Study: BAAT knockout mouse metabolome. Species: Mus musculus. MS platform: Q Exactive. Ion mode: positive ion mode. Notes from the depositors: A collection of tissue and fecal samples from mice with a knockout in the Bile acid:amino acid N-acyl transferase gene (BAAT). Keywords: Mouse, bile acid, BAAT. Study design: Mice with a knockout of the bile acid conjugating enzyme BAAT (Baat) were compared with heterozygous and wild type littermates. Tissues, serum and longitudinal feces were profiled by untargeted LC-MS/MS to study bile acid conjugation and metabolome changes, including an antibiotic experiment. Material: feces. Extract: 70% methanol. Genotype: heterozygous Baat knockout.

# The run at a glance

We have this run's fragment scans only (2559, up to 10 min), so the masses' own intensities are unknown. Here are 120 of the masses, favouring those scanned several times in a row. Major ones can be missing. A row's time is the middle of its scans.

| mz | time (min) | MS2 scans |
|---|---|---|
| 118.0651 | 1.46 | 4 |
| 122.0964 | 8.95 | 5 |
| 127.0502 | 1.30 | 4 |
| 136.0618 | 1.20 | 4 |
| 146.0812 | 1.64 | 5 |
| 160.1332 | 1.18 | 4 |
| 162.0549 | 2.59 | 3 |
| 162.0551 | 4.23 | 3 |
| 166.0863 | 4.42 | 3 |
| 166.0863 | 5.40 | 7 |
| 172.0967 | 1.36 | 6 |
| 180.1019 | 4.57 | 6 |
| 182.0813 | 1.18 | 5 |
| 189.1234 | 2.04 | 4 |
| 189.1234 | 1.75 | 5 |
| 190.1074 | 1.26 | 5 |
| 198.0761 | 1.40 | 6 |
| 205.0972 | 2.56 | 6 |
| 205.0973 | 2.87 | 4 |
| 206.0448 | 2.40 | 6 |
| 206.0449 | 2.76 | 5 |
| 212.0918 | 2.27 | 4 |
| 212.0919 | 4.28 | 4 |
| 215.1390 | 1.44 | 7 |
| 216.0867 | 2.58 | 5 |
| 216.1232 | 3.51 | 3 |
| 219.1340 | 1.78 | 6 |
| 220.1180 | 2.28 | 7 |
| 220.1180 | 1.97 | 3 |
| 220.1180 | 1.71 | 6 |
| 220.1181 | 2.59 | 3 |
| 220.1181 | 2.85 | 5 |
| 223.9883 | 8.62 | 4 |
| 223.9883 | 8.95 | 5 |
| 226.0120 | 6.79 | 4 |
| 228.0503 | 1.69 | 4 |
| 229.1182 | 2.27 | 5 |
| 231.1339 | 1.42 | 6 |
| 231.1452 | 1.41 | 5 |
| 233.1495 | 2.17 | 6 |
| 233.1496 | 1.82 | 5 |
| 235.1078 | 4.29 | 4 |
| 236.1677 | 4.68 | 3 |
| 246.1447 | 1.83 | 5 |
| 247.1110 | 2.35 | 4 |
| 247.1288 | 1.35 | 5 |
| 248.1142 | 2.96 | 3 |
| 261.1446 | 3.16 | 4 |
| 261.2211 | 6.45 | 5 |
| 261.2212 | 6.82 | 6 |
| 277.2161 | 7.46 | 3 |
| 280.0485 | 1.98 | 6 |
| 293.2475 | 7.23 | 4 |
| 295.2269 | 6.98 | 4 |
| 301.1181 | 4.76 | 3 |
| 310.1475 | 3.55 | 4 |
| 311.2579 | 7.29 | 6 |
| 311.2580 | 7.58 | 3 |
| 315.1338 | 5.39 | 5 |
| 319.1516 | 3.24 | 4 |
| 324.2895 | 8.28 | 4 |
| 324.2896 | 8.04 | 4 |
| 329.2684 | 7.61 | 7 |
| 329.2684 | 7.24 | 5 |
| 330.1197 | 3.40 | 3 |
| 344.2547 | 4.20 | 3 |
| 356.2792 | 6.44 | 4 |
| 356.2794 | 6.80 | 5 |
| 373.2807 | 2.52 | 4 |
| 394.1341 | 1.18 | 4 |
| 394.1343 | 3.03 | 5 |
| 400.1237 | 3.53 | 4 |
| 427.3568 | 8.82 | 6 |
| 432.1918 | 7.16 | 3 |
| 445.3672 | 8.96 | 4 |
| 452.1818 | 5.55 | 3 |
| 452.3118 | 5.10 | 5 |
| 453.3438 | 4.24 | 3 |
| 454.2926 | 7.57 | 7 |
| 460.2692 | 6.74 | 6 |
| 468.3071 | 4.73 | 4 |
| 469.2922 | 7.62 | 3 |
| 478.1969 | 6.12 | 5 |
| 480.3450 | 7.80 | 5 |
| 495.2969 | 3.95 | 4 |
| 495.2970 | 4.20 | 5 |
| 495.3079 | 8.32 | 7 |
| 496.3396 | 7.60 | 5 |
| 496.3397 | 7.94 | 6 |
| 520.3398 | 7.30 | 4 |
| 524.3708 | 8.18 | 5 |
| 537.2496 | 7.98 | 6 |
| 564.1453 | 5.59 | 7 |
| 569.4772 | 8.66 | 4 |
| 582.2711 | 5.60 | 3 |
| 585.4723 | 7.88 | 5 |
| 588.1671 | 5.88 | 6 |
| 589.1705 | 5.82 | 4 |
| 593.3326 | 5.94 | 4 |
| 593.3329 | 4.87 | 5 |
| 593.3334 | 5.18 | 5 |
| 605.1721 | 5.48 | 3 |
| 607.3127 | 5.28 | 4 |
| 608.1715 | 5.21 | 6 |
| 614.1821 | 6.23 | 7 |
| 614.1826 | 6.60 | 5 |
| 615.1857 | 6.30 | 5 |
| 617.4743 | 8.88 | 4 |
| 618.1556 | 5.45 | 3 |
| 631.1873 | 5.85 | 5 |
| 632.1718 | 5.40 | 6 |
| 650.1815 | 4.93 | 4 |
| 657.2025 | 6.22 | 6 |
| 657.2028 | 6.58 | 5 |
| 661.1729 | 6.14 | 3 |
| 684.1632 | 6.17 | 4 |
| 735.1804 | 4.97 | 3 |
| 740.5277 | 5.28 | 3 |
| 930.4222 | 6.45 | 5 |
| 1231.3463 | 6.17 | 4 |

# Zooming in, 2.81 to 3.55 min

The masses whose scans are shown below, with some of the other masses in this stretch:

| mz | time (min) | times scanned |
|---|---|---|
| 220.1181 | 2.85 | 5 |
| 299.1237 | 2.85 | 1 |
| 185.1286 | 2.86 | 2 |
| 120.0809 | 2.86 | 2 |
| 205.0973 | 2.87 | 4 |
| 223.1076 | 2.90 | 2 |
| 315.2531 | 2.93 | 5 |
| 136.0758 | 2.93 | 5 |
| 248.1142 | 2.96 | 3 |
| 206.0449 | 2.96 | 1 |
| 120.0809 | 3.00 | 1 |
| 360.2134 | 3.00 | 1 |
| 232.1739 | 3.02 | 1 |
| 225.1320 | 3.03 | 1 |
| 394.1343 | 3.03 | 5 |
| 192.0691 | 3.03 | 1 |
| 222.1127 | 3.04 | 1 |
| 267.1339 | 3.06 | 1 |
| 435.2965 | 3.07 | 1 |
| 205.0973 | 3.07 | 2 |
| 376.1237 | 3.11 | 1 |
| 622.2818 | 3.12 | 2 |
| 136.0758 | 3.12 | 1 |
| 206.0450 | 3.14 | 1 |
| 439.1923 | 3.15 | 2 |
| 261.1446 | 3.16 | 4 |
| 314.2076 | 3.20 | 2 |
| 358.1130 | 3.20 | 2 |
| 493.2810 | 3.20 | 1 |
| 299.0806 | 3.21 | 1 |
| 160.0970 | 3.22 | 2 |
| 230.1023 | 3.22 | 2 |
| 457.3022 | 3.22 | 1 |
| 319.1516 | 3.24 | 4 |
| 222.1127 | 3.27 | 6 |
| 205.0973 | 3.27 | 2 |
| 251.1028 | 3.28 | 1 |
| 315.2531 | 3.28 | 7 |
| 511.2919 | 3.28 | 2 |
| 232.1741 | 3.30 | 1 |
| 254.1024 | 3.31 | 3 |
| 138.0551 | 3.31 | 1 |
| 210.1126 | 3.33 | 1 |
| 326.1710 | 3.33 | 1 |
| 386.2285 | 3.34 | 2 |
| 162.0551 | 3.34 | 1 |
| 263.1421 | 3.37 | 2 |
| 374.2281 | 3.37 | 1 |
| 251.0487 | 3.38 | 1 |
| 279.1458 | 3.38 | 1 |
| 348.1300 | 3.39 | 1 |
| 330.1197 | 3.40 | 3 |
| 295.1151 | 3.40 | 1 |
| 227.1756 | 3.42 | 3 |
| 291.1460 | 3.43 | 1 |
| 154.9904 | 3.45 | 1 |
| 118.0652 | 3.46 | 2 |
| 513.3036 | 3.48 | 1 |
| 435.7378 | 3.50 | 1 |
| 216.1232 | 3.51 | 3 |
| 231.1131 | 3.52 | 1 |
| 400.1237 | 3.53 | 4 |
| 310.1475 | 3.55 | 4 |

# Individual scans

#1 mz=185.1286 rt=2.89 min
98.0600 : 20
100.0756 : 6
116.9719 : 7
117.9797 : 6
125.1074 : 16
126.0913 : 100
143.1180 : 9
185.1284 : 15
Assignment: Precursor loses C2H4O2 to 125.1074. Likely N-[3-(2-oxopyrrolidin-1-yl)propyl]acetamide, CC(=O)NCCCN1CCCC1=O (C9H16N2O2, [M+H]+). Class: Pyrrolidines.
Ranked candidates for C9H16N2O2 [M+H]+:
- N-[3-(2-oxopyrrolidin-1-yl)propyl]acetamide, CC(=O)NCCCN1CCCC1=O (77%)
- not listed (23%)

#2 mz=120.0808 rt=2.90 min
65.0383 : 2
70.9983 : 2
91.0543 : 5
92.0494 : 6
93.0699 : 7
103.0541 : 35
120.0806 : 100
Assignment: Composition C8H10N+; not identified further. Possibly formed in the source.

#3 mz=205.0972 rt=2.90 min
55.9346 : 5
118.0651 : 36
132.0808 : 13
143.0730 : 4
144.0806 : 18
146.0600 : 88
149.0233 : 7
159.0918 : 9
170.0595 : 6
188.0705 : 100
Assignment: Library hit: Tryptophan; C11H12N2O2; [M+H]+; NC(Cc1c[nH]c2ccccc12)C(=O)O.

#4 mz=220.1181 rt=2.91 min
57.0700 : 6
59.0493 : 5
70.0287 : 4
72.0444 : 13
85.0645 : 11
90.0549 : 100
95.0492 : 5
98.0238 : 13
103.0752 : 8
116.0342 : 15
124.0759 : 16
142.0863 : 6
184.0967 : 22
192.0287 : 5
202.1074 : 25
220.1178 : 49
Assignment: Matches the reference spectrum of pantothenic acid. Formula C9H17NO5, ion [M+H]+, structure CC(C)(CO)C(O)C(=O)NCCC(=O)O.

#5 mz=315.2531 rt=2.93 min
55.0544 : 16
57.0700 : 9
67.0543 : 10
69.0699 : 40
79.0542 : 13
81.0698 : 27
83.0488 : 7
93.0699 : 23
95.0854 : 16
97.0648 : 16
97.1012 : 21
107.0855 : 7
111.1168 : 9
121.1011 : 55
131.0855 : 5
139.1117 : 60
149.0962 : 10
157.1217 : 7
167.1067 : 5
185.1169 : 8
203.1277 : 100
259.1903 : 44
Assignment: Dibutyl sebacate, C18H34O4, [M+H]+, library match (level 2). SMILES CCCCOC(=O)CCCCCCCCC(=O)OCCCC

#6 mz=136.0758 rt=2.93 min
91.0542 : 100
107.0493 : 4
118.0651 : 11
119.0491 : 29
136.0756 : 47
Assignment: Composition C8H10NO+; not identified further.

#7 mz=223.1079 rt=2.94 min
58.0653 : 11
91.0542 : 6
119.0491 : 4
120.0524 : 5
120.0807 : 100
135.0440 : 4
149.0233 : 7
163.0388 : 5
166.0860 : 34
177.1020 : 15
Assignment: C11H14N2O3, [M+H]+: Glycyl-L-phenylalanine or an isomer (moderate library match). NCC(=O)NC(Cc1ccccc1)C(=O)O

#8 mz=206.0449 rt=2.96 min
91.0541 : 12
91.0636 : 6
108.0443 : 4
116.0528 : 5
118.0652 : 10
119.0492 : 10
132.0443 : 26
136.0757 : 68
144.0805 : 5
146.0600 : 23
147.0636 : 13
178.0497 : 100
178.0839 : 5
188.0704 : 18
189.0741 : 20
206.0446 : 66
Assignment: Composition C10H8NO4+; not identified further.
Ranked candidates for C10H7NO4 [M+H]+:
- xanthurenic acid, O=C(O)c1cc(O)c2cccc(O)c2n1 (28%)
- 6-hydroxykynurenic acid, O=C(O)c1cc(=O)c2cc(O)ccc2[nH]1 (9%)
- not listed (63%)

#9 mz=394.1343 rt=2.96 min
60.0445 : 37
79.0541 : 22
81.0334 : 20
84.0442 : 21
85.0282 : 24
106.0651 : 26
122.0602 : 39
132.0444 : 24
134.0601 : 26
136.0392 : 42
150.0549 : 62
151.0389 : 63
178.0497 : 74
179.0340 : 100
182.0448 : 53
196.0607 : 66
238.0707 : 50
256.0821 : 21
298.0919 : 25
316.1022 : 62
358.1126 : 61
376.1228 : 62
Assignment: Composition C15H24NO11+; not identified further.

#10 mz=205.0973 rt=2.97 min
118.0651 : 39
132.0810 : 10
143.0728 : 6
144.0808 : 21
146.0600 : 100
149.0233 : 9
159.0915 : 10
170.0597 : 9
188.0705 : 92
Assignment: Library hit: Tryptophan; C11H12N2O2; [M+H]+; NC(Cc1c[nH]c2ccccc12)C(=O)O.

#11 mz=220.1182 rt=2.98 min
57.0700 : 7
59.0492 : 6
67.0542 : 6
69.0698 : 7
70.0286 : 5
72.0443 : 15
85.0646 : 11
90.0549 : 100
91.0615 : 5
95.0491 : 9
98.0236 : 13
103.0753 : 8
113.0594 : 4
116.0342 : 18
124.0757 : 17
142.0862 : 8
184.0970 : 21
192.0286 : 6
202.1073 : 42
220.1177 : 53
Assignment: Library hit: pantothenic acid; C9H17NO5; [M+H]+; CC(C)(CO)C(O)C(=O)NCCC(=O)O.

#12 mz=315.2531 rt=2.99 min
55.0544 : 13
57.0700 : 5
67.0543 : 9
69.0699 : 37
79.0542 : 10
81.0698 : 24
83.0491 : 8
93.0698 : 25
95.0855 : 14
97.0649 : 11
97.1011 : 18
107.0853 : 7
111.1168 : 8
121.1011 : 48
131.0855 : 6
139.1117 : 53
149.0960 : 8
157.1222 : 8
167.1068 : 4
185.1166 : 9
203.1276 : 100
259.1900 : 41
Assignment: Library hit: Dibutyl sebacate; C18H34O4; [M+H]+; CCCCOC(=O)CCCCCCCCC(=O)OCCCC.

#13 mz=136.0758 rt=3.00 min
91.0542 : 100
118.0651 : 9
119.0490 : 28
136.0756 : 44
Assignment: Composition C8H10NO+; not identified further.

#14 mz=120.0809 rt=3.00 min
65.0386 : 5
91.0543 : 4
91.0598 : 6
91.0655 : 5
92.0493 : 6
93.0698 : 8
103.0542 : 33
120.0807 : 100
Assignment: Composition C8H10N+; not identified further. Possibly formed in the source.

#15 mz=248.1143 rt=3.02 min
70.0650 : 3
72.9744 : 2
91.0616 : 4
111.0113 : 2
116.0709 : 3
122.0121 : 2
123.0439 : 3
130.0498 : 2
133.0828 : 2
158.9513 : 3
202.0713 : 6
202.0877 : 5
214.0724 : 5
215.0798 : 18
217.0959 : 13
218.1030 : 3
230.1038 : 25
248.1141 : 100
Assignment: Ion C11H14N5O2+, likely [M+H]+ of C11H13N5O2; structure open.
Ranked candidates for C11H13N5O2 [M+H]+:
- CC(CO)c1cn2c3nc[nH]c3c(=O)n(C)c2n1 (in silico) (17%)
- not listed (83%)

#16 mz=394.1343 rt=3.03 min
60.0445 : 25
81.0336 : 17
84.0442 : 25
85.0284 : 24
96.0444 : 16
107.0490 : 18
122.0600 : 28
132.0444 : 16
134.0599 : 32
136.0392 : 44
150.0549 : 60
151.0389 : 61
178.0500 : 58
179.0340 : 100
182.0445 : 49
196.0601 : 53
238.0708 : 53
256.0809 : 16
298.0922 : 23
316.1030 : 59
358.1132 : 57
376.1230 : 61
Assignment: Composition C15H24NO11+; not identified further.

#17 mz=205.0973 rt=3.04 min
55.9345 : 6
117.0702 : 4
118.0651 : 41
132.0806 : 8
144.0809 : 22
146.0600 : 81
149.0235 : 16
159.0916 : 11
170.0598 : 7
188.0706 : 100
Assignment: Level 2: Tryptophan | C11H12N2O2 | [M+H]+ | NC(Cc1c[nH]c2ccccc12)C(=O)O

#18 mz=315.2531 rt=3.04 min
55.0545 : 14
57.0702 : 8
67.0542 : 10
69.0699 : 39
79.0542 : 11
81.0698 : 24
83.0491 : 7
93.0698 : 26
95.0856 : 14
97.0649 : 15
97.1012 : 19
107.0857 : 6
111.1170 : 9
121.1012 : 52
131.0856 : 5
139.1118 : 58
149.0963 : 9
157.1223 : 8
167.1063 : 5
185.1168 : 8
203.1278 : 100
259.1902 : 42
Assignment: [M+H]+, C18H34O4, CCCCOC(=O)CCCCCCCCC(=O)OCCCC, Dibutyl sebacate [level 2]

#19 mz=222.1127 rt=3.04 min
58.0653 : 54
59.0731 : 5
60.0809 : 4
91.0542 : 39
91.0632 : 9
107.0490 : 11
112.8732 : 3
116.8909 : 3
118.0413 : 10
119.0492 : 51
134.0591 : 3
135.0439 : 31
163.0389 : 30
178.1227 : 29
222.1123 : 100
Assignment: Composition C12H16NO3+; not identified further.

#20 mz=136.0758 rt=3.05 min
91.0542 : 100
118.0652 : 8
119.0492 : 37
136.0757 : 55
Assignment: Composition C8H10NO+; not identified further.

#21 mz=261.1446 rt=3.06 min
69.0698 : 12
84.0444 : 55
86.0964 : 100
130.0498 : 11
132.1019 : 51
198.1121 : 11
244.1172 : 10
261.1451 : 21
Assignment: Neutral formula C11H20N2O5 ([M+H]+); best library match gamma-Glutamylleucine, SMILES C(C(C)C)C(NC(=O)CCC(N)C(=O)O)C(=O)O. Stereochemistry is not determined.

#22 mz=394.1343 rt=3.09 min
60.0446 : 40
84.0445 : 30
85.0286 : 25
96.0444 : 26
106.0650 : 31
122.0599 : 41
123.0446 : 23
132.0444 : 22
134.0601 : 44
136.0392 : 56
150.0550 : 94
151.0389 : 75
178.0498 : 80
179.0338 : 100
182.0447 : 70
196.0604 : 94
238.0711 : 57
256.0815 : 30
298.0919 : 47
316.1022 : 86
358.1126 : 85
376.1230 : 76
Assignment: Composition C15H24NO11+; not identified further.

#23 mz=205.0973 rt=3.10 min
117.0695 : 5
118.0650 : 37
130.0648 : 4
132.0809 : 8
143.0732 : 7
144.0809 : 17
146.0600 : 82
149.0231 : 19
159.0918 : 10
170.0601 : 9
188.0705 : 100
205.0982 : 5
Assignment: [M+H]+, C11H12N2O2, NC(Cc1c[nH]c2ccccc12)C(=O)O, Tryptophan [level 2]

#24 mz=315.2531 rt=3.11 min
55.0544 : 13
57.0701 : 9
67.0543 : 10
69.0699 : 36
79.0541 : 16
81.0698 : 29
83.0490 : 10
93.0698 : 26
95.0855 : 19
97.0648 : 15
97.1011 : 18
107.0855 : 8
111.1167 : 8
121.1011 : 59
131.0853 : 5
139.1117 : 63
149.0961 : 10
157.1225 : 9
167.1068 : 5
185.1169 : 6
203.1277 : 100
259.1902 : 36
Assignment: Neutral formula C18H34O4 ([M+H]+); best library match Dibutyl sebacate, SMILES CCCCOC(=O)CCCCCCCCC(=O)OCCCC.

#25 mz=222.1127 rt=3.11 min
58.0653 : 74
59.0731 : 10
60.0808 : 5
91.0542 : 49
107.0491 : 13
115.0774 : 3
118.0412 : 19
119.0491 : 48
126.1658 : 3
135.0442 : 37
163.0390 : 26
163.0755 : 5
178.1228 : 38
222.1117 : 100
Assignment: Composition C12H16NO3+; not identified further.

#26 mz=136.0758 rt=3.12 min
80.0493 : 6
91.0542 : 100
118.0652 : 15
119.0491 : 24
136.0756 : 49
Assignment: Composition C8H10NO+; not identified further.

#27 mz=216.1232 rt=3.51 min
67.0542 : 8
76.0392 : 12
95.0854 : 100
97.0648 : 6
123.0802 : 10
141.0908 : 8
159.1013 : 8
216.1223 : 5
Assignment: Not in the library, but it fragments like N-Heptanoylglycine (CCCCCCC(=O)NCC(=O)O) offset by +27.9949 = +CO. Formula C10H17NO4, [M+H]+. The link is tentative.

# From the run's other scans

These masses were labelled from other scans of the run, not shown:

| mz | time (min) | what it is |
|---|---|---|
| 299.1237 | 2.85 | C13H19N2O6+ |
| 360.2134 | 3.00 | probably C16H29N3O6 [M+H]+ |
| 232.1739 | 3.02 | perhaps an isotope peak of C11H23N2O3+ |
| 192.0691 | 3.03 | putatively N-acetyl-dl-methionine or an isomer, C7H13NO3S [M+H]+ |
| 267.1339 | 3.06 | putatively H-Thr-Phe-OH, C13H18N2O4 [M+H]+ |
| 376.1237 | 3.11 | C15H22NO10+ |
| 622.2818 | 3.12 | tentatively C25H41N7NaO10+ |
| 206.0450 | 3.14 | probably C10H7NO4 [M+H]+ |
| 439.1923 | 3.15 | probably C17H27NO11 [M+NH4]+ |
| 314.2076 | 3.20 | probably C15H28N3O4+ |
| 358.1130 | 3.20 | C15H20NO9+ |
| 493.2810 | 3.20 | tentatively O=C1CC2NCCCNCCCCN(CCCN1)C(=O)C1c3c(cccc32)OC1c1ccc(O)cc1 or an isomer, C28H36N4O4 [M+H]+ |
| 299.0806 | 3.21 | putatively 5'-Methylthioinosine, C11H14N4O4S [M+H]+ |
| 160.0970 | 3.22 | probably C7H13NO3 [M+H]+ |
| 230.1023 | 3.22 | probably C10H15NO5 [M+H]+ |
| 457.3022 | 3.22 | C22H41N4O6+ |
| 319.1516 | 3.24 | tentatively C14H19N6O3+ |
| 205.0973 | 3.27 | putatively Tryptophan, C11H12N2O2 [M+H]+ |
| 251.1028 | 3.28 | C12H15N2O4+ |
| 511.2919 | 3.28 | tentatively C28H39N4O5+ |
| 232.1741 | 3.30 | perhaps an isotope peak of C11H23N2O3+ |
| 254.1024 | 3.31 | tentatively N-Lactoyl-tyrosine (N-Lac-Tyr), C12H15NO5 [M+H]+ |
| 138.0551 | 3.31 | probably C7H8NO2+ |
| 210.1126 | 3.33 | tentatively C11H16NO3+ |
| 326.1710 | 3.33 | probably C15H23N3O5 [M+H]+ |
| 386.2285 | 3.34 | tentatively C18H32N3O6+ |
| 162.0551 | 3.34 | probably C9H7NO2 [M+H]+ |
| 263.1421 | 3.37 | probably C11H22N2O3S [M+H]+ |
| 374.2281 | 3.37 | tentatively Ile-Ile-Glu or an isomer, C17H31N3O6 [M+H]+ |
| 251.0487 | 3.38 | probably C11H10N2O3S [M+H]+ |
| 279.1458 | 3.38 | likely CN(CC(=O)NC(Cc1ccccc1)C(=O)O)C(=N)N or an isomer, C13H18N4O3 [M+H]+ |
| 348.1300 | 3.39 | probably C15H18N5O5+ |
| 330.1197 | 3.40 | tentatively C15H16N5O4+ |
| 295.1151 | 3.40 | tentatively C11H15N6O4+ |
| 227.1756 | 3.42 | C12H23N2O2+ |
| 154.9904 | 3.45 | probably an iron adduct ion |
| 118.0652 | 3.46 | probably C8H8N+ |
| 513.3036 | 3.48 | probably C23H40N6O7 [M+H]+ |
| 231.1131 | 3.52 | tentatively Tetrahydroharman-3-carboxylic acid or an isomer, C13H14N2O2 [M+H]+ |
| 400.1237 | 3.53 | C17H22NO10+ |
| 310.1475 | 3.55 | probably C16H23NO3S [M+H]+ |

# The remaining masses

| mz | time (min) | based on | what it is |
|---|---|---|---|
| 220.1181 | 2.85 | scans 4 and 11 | putatively pantothenic acid, C9H17NO5 [M+H]+ |
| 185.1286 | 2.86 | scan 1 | likely N-[3-(2-oxopyrrolidin-1-yl)propyl]acetamide, C9H16N2O2 [M+H]+ |
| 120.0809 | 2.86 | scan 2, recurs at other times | C8H10N+ (perhaps background, or a peak's tail) |
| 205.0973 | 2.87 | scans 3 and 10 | putatively Tryptophan, C11H12N2O2 [M+H]+ |
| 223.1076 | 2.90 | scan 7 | tentatively Glycyl-L-phenylalanine or an isomer, C11H14N2O3 [M+H]+ |
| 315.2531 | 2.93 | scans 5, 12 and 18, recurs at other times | putatively Dibutyl sebacate, C18H34O4 [M+H]+, usually a lab contaminant (perhaps background, or a peak's tail) |
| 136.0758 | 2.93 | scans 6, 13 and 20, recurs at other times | C8H10NO+ (perhaps background, or a peak's tail) |
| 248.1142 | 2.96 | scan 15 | probably C11H13N5O2 [M+H]+ |
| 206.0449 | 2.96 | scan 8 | C10H8NO4+ |
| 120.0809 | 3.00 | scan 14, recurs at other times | C8H10N+ (perhaps background, or a peak's tail) |
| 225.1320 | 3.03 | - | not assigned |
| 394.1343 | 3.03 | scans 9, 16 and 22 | C15H24NO11+ |
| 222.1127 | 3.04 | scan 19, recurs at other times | C12H16NO3+ (perhaps background, or a peak's tail) |
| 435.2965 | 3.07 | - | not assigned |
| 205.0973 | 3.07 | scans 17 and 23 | putatively Tryptophan, C11H12N2O2 [M+H]+ |
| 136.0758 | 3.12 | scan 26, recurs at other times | C8H10NO+ (perhaps background, or a peak's tail) |
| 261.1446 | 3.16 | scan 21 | putatively gamma-Glutamylleucine or an isomer, C11H20N2O5 [M+H]+ |
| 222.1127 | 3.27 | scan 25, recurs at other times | C12H16NO3+ (perhaps background, or a peak's tail) |
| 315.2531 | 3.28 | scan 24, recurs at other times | putatively Dibutyl sebacate, C18H34O4 [M+H]+, usually a lab contaminant (perhaps background, or a peak's tail) |
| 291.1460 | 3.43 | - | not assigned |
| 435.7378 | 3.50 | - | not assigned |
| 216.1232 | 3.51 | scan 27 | probably C10H17NO4 [M+H]+ |